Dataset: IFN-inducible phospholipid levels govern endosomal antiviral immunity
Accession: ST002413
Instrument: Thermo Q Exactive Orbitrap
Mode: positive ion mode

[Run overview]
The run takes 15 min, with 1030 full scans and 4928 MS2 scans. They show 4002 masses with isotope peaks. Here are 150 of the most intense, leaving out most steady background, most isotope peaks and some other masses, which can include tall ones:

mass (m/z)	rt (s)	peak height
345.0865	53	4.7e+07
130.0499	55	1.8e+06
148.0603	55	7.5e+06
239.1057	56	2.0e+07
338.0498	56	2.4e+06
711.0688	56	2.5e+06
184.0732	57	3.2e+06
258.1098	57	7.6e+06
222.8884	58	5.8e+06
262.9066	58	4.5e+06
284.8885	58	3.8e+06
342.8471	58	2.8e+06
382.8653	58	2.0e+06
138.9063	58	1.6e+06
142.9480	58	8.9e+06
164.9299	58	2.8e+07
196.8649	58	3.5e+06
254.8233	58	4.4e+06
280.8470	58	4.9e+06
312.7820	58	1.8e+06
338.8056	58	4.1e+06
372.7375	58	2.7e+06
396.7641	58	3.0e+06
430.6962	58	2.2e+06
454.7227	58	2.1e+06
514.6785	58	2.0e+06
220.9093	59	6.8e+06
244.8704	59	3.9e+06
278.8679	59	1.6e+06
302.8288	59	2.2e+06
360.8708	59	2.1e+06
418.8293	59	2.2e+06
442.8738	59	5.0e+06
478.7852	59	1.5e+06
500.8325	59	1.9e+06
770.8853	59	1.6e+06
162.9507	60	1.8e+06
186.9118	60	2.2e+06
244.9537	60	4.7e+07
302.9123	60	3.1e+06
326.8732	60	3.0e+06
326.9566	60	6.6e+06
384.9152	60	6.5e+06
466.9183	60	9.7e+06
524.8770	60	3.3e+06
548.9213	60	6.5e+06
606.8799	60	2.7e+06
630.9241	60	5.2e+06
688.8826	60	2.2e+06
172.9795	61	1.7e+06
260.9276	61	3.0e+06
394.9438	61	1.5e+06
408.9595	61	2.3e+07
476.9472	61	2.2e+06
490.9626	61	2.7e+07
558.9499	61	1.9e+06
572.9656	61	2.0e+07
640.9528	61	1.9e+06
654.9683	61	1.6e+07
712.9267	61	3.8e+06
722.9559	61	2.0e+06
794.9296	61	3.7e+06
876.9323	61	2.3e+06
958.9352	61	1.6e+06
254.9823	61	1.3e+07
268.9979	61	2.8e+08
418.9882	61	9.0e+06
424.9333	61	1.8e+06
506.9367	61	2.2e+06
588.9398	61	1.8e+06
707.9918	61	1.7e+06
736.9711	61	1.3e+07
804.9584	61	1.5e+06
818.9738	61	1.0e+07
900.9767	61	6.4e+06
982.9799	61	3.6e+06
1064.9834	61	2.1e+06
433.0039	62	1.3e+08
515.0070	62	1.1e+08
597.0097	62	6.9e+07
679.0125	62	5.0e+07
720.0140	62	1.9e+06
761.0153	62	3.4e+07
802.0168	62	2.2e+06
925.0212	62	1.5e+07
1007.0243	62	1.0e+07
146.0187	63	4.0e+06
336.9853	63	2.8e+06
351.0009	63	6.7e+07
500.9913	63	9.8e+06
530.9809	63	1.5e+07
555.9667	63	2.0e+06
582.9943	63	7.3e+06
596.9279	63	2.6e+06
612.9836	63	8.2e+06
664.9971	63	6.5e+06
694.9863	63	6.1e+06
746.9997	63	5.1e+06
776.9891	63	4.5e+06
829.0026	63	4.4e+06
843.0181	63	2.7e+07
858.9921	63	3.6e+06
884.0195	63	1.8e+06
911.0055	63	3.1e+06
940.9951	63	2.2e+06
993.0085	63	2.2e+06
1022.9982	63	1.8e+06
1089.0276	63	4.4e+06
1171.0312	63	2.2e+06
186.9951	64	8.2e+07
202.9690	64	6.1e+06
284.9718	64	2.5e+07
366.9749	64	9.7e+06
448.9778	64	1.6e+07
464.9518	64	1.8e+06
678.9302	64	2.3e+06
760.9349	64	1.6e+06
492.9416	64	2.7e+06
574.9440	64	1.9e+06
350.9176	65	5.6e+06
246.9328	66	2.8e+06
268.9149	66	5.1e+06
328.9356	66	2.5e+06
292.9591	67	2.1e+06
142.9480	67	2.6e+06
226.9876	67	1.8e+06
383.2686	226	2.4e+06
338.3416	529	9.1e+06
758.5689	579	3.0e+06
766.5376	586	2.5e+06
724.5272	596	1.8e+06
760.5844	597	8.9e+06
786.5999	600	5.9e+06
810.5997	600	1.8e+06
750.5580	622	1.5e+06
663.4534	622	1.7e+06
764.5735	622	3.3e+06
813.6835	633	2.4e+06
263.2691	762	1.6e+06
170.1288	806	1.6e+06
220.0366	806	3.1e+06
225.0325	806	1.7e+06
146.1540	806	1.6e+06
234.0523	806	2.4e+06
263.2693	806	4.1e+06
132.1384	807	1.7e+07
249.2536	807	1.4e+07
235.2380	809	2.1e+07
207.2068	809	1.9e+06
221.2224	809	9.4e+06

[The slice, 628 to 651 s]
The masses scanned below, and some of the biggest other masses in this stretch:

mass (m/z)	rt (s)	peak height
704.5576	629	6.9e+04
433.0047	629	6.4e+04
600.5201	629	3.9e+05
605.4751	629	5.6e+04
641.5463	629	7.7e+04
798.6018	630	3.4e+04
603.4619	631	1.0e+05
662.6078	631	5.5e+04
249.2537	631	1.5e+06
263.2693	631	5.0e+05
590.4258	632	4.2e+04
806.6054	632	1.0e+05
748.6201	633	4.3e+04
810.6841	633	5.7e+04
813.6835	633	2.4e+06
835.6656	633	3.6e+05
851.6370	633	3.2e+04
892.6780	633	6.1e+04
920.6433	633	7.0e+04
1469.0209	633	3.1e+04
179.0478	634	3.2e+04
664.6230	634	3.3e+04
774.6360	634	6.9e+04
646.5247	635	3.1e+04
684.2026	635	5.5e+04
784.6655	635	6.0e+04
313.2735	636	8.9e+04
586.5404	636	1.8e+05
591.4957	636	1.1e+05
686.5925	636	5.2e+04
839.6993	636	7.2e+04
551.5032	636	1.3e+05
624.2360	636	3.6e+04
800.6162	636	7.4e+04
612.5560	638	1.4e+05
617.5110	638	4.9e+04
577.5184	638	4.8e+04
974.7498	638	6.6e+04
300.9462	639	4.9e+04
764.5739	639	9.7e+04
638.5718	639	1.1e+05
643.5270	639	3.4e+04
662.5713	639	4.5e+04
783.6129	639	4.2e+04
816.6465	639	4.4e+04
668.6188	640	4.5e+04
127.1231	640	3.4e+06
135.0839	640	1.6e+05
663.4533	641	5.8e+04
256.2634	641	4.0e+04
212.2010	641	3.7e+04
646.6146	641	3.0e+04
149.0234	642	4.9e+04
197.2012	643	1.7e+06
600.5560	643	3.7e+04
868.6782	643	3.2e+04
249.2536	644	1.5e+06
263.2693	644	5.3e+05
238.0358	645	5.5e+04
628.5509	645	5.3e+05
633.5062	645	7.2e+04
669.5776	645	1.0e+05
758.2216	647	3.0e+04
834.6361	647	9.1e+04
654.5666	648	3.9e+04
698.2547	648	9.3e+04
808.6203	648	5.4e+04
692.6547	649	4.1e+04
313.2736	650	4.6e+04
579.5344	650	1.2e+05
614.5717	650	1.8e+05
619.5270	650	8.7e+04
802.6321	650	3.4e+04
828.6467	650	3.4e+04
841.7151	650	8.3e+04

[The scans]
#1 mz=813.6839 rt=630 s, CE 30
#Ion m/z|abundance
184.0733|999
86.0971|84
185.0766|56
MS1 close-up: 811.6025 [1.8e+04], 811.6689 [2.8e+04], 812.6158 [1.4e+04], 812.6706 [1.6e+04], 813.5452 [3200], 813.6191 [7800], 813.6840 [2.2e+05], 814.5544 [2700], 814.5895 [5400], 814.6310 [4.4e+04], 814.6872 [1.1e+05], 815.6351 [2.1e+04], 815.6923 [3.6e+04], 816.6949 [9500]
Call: Lipid: SM 42:2;O2 (C47H93N2O6P, [M+H]+).
Peaks: 86.0971: C5H12N+ | 184.0733: C5H15NO4P+

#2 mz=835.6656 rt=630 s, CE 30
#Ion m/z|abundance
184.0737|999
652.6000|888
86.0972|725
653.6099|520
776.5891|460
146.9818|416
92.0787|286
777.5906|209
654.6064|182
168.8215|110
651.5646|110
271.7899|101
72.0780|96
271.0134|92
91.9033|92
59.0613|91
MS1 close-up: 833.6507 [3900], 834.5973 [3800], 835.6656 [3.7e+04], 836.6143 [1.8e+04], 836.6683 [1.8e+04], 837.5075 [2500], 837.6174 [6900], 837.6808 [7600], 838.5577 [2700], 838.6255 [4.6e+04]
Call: Comes out with scan 1, and together they fit one molecule, C47H93N2O6P, as [M+H]+ there and [M+Na]+ here. So this ion is probably C47H93N2NaO6P+.

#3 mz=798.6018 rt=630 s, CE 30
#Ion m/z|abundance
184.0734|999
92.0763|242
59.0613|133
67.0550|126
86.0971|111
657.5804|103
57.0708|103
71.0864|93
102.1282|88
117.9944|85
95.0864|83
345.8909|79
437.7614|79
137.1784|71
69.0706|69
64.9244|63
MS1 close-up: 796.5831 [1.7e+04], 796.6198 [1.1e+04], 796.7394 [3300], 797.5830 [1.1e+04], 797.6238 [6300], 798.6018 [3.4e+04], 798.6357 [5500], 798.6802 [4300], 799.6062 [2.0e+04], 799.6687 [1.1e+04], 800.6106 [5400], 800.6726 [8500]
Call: Best ion formula, uncertain: C45H85NO8P+. (p = 0.85). Likely class: Glycerophospholipids.
Peaks: 57.0708: C4H9+ | 67.0550: C5H7+ | 69.0706: C5H9+ | 71.0864: C5H11+ | 86.0971: C5H12N+ | 95.0864: C7H11+ | 102.1282: C6H16N+ | 184.0734: C5H15NO4P+

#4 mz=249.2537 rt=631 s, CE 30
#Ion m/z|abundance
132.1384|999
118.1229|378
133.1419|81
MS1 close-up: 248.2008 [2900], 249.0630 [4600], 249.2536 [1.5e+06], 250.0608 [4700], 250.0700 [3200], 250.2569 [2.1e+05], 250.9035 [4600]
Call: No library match. No formula scored well. Low-mass fragments fit 132.1384 C7H18NO+, 118.1229 C6H16NO+.

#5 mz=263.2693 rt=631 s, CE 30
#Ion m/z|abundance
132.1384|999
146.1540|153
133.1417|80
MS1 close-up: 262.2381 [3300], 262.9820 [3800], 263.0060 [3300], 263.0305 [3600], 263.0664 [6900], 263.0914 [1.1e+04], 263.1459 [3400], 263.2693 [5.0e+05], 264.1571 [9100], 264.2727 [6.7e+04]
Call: Likely formula C7H17NO ([2M+H]+, ion C14H35N2O2+). (p = 0.73). Likely class: Organonitrogen compounds. This ion alone may not settle the call.
Peaks: 132.1384: C7H18NO+ | 146.1540: C8H20NO+

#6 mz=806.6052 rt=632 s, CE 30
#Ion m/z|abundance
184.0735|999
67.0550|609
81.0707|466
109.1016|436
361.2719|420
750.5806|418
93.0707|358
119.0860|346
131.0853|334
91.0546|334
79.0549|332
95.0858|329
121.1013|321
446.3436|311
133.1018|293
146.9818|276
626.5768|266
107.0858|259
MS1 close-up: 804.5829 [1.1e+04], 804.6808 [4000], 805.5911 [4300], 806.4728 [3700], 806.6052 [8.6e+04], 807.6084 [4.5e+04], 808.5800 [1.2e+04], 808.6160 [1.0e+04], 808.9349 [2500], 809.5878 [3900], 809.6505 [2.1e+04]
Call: Best ion formula, uncertain: C47H85NO7P+. (p = 0.85).
Peaks: 67.0550: C5H7+ | 79.0549: C6H7+ | 81.0707: C6H9+ | 91.0546: C7H7+ | 93.0707: C7H9+ | 95.0858: C7H11+ | 107.0858: C8H11+ | 109.1016: C8H13+ | 119.0860: C9H11+ | 121.1013: C9H13+ | 131.0853: C10H11+ | 133.1018: C10H13+ | 184.0735: C5H15NO4P+ | 750.5806: C44H81NO6P+

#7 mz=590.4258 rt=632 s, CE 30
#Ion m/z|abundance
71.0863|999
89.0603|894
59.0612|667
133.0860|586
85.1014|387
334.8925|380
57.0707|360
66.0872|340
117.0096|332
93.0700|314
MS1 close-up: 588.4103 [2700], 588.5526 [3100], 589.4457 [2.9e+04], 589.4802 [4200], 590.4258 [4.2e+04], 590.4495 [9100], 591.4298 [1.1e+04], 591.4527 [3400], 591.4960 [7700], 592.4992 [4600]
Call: Best ion formula, uncertain: C31H60NO9+. The call may need more than this one scan. (p = 0.83).
Chance of each structure for C31H56O9 [M+NH4]+: CCCCCCCCCc1ccc(OCCOCCOCCOCCOCCOCCOCCOCCO)cc1 (0.30) | CCCCCCCCCc1ccccc1OCCOCCOCCOCCOCCOCCOCCOCCO (0.04) | CCCCCCC(C)(C)c1ccc(OCCOCCOCCOCCOCCOCCOCCOCCO)cc1 (0.04) | CCC(C)CCC(CC)c1ccc(OCCOCCOCCOCCOCCOCCOCCOCCO)cc1 (0.03) | something else (0.59)
Peaks: 57.0707: C4H9+ | 71.0863: C5H11+ | 85.1014: C6H13+ | 93.0700: C7H9+

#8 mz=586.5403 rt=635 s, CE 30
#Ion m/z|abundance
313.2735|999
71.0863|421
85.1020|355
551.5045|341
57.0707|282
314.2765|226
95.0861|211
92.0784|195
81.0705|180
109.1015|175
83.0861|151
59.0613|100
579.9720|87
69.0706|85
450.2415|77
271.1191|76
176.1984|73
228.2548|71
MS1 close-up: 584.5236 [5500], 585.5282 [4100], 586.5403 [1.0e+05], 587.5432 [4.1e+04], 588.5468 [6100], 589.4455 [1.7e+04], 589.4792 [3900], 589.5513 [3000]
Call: [M+NH4]+ of DG 16:0_16:0, C35H68O5 (rule-based lipid annotation).
Peaks: 57.0707: C4H9+ | 69.0706: C5H9+ | 71.0863: C5H11+ | 81.0705: C6H9+ | 83.0861: C6H11+ | 85.1020: C6H13+ | 95.0861: C7H11+ | 109.1015: C8H13+ | 551.5045: C35H67O4+

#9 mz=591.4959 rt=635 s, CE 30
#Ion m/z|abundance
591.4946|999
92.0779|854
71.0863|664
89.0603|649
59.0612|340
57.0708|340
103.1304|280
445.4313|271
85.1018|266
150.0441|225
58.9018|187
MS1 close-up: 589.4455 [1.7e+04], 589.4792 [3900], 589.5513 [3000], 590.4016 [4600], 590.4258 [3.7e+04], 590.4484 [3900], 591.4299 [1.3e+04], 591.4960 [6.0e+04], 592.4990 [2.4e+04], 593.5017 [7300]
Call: Appears at about the same time as scan 8, and together they fit one molecule, C35H68O5, as [M+NH4]+ there and [M+Na]+ here. From this scan alone: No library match. No formula scored well. Low-mass fragments fit 89.0603 C4H9O2+, 85.1018 C6H13+, 71.0863 C5H11+, 59.0612 C2H7N2+.

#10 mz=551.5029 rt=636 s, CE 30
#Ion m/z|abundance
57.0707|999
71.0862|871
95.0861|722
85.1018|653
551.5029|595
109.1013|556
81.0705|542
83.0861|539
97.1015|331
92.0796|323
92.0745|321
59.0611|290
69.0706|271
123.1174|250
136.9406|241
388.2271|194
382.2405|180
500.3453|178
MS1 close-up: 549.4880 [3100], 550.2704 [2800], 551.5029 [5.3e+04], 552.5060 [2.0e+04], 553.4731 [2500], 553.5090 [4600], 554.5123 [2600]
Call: Elutes with scan 8, and together they fit one molecule, C35H68O5, as [M+NH4]+ there and [M+H-H2O]+ here. That would make the ion C35H67O4+.
Peaks: 57.0707: C4H9+ | 69.0706: C5H9+ | 71.0862: C5H11+ | 81.0705: C6H9+ | 83.0861: C6H11+ | 85.1018: C6H13+ | 95.0861: C7H11+ | 97.1015: C7H13+ | 109.1013: C8H13+ | 123.1174: C9H15+ | 551.5029: C35H67O4+ precursor

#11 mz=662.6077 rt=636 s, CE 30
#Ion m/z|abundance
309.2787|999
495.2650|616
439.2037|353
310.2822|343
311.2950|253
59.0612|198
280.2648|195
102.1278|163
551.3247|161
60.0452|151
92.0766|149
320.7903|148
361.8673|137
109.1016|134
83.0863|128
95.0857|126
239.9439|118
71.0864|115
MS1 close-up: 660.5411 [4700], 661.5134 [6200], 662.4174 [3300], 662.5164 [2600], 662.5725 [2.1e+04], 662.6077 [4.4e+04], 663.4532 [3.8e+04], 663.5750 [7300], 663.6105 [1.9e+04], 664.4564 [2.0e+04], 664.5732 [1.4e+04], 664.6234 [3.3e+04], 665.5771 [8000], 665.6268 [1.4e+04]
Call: Best ion formula, uncertain: C42H80NO4+. Much of the strong signal is not assigned to this ion.

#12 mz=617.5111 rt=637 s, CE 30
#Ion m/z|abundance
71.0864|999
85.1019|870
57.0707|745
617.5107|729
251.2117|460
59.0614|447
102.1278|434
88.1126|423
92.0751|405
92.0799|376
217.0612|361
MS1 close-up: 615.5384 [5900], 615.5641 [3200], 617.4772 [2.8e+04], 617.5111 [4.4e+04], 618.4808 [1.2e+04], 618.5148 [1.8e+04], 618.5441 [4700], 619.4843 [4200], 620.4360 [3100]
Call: Ion formula C37H70NaO5+; adduct and structure open. A better scan would help confirm this.

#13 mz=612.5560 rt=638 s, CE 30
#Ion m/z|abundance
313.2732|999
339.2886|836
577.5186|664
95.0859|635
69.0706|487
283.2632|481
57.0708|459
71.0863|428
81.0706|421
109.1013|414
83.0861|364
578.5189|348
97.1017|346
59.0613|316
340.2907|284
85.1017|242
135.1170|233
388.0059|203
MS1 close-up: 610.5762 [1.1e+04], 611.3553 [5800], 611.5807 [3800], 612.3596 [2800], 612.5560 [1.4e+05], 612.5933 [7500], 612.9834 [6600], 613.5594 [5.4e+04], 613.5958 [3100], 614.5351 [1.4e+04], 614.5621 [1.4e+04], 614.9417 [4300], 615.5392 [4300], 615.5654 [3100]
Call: Ion formula C37H74NO5+; adduct and structure open. (p = 1.00). Likely class: Glycerolipids.
Peaks: 57.0708: C4H9+ | 69.0706: C5H9+ | 71.0863: C5H11+ | 81.0706: C6H9+ | 83.0861: C6H11+ | 85.1017: C6H13+ | 95.0859: C7H11+ | 97.1017: C7H13+ | 109.1013: C8H13+ | 135.1170: C10H15+ | 578.5189: C36H68NO4+

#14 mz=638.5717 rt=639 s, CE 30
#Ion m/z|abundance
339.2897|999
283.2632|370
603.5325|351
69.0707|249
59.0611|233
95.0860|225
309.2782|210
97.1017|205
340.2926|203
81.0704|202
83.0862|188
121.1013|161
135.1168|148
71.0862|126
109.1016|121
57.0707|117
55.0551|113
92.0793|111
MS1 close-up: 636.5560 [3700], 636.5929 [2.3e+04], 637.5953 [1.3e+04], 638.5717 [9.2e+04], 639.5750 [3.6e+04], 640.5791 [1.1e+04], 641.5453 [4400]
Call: Likely formula C39H72O5 ([M+NH4]+, ion C39H76NO5+). (p = 0.99). Likely class: Glycerolipids.
Peaks: 55.0551: C4H7+ | 57.0707: C4H9+ | 69.0707: C5H9+ | 71.0862: C5H11+ | 81.0704: C6H9+ | 83.0862: C6H11+ | 95.0860: C7H11+ | 97.1017: C7H13+ | 109.1016: C8H13+ | 121.1013: C9H13+ | 135.1168: C10H15+ | 339.2897: C21H39O3+

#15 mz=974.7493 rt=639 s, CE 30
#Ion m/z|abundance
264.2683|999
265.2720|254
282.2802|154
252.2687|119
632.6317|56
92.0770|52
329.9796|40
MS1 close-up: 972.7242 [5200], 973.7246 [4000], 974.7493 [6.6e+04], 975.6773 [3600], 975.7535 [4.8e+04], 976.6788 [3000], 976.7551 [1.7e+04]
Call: Best ion formula, uncertain: C54H104NO13+. A better scan would help confirm this.

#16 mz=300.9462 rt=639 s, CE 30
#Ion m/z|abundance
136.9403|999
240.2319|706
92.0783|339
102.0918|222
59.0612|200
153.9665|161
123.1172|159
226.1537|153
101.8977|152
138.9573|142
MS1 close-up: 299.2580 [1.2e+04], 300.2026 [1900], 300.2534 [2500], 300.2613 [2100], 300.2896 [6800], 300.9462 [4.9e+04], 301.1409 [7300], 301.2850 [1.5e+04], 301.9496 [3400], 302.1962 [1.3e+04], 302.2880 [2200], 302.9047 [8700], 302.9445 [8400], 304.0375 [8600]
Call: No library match. No formula scored well. Low-mass fragments fit 59.0612 C2H7N2+.

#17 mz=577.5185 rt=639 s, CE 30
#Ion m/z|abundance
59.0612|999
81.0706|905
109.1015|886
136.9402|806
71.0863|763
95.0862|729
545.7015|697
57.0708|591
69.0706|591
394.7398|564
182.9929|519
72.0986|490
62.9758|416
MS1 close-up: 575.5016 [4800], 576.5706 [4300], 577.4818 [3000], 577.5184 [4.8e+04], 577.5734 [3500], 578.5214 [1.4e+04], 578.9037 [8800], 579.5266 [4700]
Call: Elutes with scan 13, and the two masses fit one molecule, C37H70O5, as [M+NH4]+ there and [M+H-H2O]+ here. The ion is then C37H69O4+.

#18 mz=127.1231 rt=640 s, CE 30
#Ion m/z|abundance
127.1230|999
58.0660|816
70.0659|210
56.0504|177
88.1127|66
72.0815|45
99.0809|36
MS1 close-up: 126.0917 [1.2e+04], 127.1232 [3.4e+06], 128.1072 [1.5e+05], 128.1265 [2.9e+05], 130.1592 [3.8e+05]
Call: Likely formula C7H14N2 ([M+H]+, ion C7H15N2+). (p = 0.71).
Peaks: 56.0504: C3H6N+ | 58.0660: C3H8N+ | 70.0659: C4H8N+ | 72.0815: C4H10N+ | 88.1127: C5H14N+ | 127.1230: C7H15N2+ precursor

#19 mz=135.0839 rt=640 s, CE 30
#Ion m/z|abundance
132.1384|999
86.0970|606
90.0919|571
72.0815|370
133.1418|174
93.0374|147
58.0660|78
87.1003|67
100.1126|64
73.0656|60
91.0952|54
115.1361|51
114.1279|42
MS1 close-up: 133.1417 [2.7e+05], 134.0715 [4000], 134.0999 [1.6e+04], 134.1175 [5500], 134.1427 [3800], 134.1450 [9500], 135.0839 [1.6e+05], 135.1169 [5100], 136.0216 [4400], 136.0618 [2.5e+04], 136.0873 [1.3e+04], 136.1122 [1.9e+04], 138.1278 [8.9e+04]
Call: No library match. No formula scored well. Losses from the precursor: C3H6 to 93.0374. Low-mass fragments fit 73.0656 C4H9O+, 72.0815 C4H10N+.

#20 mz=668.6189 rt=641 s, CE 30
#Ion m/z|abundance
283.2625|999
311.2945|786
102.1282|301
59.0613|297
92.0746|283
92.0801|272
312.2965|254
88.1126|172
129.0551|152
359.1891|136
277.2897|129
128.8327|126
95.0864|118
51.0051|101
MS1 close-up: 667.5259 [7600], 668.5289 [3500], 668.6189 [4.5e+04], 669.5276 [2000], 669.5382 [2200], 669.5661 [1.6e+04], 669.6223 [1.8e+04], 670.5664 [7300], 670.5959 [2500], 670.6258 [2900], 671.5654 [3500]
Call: Best ion formula, uncertain: C41H82NO5+. The call may need more than this one scan.

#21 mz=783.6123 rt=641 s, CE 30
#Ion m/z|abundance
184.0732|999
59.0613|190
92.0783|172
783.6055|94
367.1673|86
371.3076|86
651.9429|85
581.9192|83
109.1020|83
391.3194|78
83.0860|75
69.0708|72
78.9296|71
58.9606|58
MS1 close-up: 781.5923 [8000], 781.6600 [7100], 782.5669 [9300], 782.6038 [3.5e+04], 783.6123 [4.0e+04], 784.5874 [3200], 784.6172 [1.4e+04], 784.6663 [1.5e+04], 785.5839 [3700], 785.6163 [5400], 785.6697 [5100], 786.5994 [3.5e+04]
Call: Best ion formula, uncertain: C45H85NO7P+. (p = 0.87) Likely class: Glycerophospholipids. The selected precursor is its M+1 isotope peak.

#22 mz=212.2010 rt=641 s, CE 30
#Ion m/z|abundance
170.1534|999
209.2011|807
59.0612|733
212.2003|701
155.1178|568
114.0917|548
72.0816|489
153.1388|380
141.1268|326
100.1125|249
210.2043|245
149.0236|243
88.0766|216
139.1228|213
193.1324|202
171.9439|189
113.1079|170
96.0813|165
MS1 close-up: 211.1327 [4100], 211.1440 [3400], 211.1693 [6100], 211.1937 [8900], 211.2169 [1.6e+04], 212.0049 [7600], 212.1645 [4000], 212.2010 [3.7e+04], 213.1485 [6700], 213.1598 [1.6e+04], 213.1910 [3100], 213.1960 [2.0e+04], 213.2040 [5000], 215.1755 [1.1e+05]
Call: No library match. No formula scored well. Low-mass fragments fit 153.1388 C9H17N2+, 114.0917 C6H12NO+, 100.1125 C6H14N+, 96.0813 C6H10N+, 88.0766 C4H10NO+, 72.0816 C4H10N+.

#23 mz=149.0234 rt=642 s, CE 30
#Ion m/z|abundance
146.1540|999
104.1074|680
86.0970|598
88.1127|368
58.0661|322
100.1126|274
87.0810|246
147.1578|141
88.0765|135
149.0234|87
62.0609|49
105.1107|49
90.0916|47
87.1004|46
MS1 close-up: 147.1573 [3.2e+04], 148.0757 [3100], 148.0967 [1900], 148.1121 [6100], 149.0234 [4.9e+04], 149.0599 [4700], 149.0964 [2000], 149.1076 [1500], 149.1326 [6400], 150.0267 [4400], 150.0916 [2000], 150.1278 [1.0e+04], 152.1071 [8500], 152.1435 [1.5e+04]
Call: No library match. No formula scored well.

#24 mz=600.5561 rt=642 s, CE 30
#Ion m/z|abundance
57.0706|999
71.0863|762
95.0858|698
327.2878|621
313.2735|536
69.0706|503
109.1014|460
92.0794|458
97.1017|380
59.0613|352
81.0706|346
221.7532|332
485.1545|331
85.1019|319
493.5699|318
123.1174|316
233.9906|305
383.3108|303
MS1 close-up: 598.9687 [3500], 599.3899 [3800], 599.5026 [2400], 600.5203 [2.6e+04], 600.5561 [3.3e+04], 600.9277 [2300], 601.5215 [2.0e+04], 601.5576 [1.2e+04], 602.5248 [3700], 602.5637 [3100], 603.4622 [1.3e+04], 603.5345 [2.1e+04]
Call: Best ion formula, uncertain: C36H74NO5+. (p = 0.87). Likely class: Glycerolipids.
Peaks: 57.0706: C4H9+ | 69.0706: C5H9+ | 71.0863: C5H11+ | 81.0706: C6H9+ | 85.1019: C6H13+ | 95.0858: C7H11+ | 97.1017: C7H13+ | 109.1014: C8H13+ | 123.1174: C9H15+

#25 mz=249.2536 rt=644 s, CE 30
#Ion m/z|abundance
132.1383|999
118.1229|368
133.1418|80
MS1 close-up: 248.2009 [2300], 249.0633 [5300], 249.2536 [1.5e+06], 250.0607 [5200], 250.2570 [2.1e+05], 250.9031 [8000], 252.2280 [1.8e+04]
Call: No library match. No formula scored well. Low-mass fragments fit 132.1383 C7H18NO+, 118.1229 C6H16NO+.

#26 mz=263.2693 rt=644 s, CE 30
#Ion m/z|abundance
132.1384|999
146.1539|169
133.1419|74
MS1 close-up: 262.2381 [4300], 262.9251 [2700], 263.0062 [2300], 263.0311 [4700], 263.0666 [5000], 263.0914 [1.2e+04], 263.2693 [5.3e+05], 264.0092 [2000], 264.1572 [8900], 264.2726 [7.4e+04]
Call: Likely formula C7H17NO ([2M+H]+, ion C14H35N2O2+). (p = 0.73). Likely class: Organonitrogen compounds. This ion alone may not settle the call.
Peaks: 132.1384: C7H18NO+ | 146.1539: C8H20NO+

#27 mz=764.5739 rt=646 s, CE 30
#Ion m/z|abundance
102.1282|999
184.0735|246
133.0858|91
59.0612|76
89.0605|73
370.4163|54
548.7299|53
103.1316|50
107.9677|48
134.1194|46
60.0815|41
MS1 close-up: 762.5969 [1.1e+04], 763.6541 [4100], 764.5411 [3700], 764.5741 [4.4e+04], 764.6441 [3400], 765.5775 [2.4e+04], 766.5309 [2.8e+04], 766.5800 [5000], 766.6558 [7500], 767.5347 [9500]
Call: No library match. No formula scored well. Low-mass fragments fit 102.1282 C6H16N+, 89.0605 C4H9O2+, 59.0612 C2H7N2+.

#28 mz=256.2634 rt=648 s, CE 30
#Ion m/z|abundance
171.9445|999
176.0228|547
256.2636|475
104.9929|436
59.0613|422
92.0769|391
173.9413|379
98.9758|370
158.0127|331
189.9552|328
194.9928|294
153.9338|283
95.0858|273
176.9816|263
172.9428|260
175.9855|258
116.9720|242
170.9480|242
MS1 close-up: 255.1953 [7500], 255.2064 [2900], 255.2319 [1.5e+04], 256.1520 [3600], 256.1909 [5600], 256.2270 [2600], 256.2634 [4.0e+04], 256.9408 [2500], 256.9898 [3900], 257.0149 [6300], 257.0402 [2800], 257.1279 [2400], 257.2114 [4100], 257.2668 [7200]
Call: Best ion formula, uncertain: C16H34NO+. Much of the strong signal is not assigned to this ion.

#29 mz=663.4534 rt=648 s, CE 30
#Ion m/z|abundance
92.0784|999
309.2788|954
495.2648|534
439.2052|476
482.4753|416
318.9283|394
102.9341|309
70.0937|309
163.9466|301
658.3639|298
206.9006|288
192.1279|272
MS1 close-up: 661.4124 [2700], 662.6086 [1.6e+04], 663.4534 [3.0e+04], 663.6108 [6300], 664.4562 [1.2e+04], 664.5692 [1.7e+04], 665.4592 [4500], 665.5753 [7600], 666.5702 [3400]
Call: Best ion formula, uncertain: C42H64O4P+. A better scan would help confirm this. Much of the strong signal is not assigned to this ion.

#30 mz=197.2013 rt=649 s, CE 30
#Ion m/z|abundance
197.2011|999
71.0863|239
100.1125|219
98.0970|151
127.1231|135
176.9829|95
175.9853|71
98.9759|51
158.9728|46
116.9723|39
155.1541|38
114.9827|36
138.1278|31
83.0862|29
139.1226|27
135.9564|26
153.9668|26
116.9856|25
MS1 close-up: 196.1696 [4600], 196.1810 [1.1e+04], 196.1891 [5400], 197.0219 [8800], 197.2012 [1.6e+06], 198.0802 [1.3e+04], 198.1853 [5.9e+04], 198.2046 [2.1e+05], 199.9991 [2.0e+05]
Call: Likely formula C12H24N2 ([M+H]+, ion C12H25N2+). (p = 0.80).
Peaks: 71.0863: C5H11+ | 83.0862: C6H11+ | 98.0970: C6H12N+ | 100.1125: C6H14N+ | 127.1231: C7H15N2+ | 138.1278: C9H16N+ | 139.1226: C8H15N2+ | 155.1541: C9H19N2+ | 197.2011: C12H25N2+ precursor

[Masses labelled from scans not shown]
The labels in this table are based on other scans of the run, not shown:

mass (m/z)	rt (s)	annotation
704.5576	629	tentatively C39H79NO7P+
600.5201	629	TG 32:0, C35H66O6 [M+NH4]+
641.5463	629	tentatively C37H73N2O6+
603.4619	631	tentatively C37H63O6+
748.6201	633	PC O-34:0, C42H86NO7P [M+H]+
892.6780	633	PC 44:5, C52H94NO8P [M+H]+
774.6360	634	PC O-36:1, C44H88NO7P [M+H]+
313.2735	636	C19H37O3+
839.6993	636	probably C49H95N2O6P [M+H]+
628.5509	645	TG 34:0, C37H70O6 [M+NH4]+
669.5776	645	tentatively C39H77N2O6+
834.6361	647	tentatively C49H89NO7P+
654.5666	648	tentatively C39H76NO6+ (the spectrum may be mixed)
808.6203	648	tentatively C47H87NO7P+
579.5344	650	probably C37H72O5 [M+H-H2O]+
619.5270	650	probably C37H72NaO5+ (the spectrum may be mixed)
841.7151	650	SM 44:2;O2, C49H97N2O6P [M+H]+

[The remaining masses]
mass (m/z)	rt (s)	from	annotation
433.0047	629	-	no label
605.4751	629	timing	probably [M+Na]+ of the molecule that gives 600.5201 (TG 32:0)
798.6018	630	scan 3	tentatively C45H85NO8P+
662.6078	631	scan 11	tentatively C42H80NO4+ (the spectrum may be mixed)
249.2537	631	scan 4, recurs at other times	no label (perhaps background, or a peak's tail)
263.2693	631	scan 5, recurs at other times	probably C7H17NO [2M+H]+ (perhaps background, or a peak's tail)
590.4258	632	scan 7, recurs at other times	tentatively C31H60NO9+ (perhaps background, or a peak's tail)
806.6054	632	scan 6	tentatively C47H85NO7P+
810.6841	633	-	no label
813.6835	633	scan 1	SM 42:2;O2, C47H93N2O6P [M+H]+
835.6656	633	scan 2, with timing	probably [M+Na]+ of the molecule that gives 813.6835 (SM 42:2;O2)
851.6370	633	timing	probably [M+K]+ of the molecule that gives 813.6835 (SM 42:2;O2)
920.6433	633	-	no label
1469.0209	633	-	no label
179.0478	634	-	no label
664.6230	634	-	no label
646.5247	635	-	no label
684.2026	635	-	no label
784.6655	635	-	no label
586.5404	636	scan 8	DG 16:0_16:0, C35H68O5 [M+NH4]+
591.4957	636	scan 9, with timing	probably [M+Na]+ of the molecule that gives 586.5404 (DG 16:0_16:0)
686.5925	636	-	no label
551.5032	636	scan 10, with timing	probably [M+H-H2O]+ of the molecule that gives 586.5404 (DG 16:0_16:0)
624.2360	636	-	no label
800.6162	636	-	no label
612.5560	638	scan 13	C37H74NO5+, which with 617.5110 and 577.5184 fits [M+NH4]+ of C37H70O5
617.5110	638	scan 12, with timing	probably [M+Na]+ of the molecule that gives 612.5560 (C37H70O5)
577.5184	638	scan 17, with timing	probably [M+H-H2O]+ of the molecule that gives 612.5560 (C37H70O5)
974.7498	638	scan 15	tentatively C54H104NO13+
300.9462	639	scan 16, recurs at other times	no label (perhaps background, or a peak's tail)
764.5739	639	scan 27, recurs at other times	no label (perhaps background, or a peak's tail)
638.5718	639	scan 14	probably C39H72O5 [M+NH4]+
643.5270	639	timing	probably [M+Na]+ of the molecule that gives 638.5718 (C39H72O5)
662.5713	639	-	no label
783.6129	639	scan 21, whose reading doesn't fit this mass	no label
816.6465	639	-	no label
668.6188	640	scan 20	tentatively C41H82NO5+
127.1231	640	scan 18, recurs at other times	probably C7H14N2 [M+H]+ (perhaps background, or a peak's tail)
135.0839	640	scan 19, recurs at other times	no label (perhaps background, or a peak's tail)
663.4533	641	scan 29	tentatively C42H64O4P+ (the spectrum may be mixed)
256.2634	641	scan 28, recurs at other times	tentatively C16H34NO+ (the spectrum may be mixed) (perhaps background, or a peak's tail)
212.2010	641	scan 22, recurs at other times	no label (perhaps background, or a peak's tail)
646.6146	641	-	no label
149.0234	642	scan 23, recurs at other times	no label (perhaps background, or a peak's tail)
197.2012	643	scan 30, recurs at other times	probably C12H24N2 [M+H]+ (perhaps background, or a peak's tail)
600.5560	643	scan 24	tentatively C36H74NO5+
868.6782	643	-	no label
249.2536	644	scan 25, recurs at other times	no label (perhaps background, or a peak's tail)
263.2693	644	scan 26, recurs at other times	probably C7H17NO [2M+H]+ (perhaps background, or a peak's tail)
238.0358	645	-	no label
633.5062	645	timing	probably [M+Na]+ of the molecule that gives 628.5509 (TG 34:0)
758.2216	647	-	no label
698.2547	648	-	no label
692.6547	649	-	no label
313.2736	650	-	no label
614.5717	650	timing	probably [M+NH4]+ of the molecule that gives 579.5344 (C37H72O5)
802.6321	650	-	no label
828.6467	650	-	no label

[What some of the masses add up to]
- At 629 s, 2 masses probably come from one molecule, TG 32:0 (C35H66O6): 600.5201 [M+NH4]+ and 605.4751 [M+Na]+.
- At 633 s, 3 masses probably come from one molecule, SM 42:2;O2 (C47H93N2O6P): 813.6835 [M+H]+, 835.6656 [M+Na]+ and 851.6370 [M+K]+.
- At 636 s, 3 masses probably come from one molecule, DG 16:0_16:0 (C35H68O5): 586.5404 [M+NH4]+, 591.4957 [M+Na]+ and 551.5032 [M+H-H2O]+.
- At 638 s, 3 masses probably come from one molecule, C37H70O5: 612.5560 [M+NH4]+, 617.5110 [M+Na]+ and 577.5184 [M+H-H2O]+.
- At 639 s, 2 masses probably come from one molecule, C39H72O5: 638.5718 [M+NH4]+ and 643.5270 [M+Na]+.
- At 645 s, 2 masses probably come from one molecule, TG 34:0 (C37H70O6): 628.5509 [M+NH4]+ and 633.5062 [M+Na]+.
- At 650 s, 2 masses probably come from one molecule, C37H72O5: 579.5344 [M+H-H2O]+ and 614.5717 [M+NH4]+.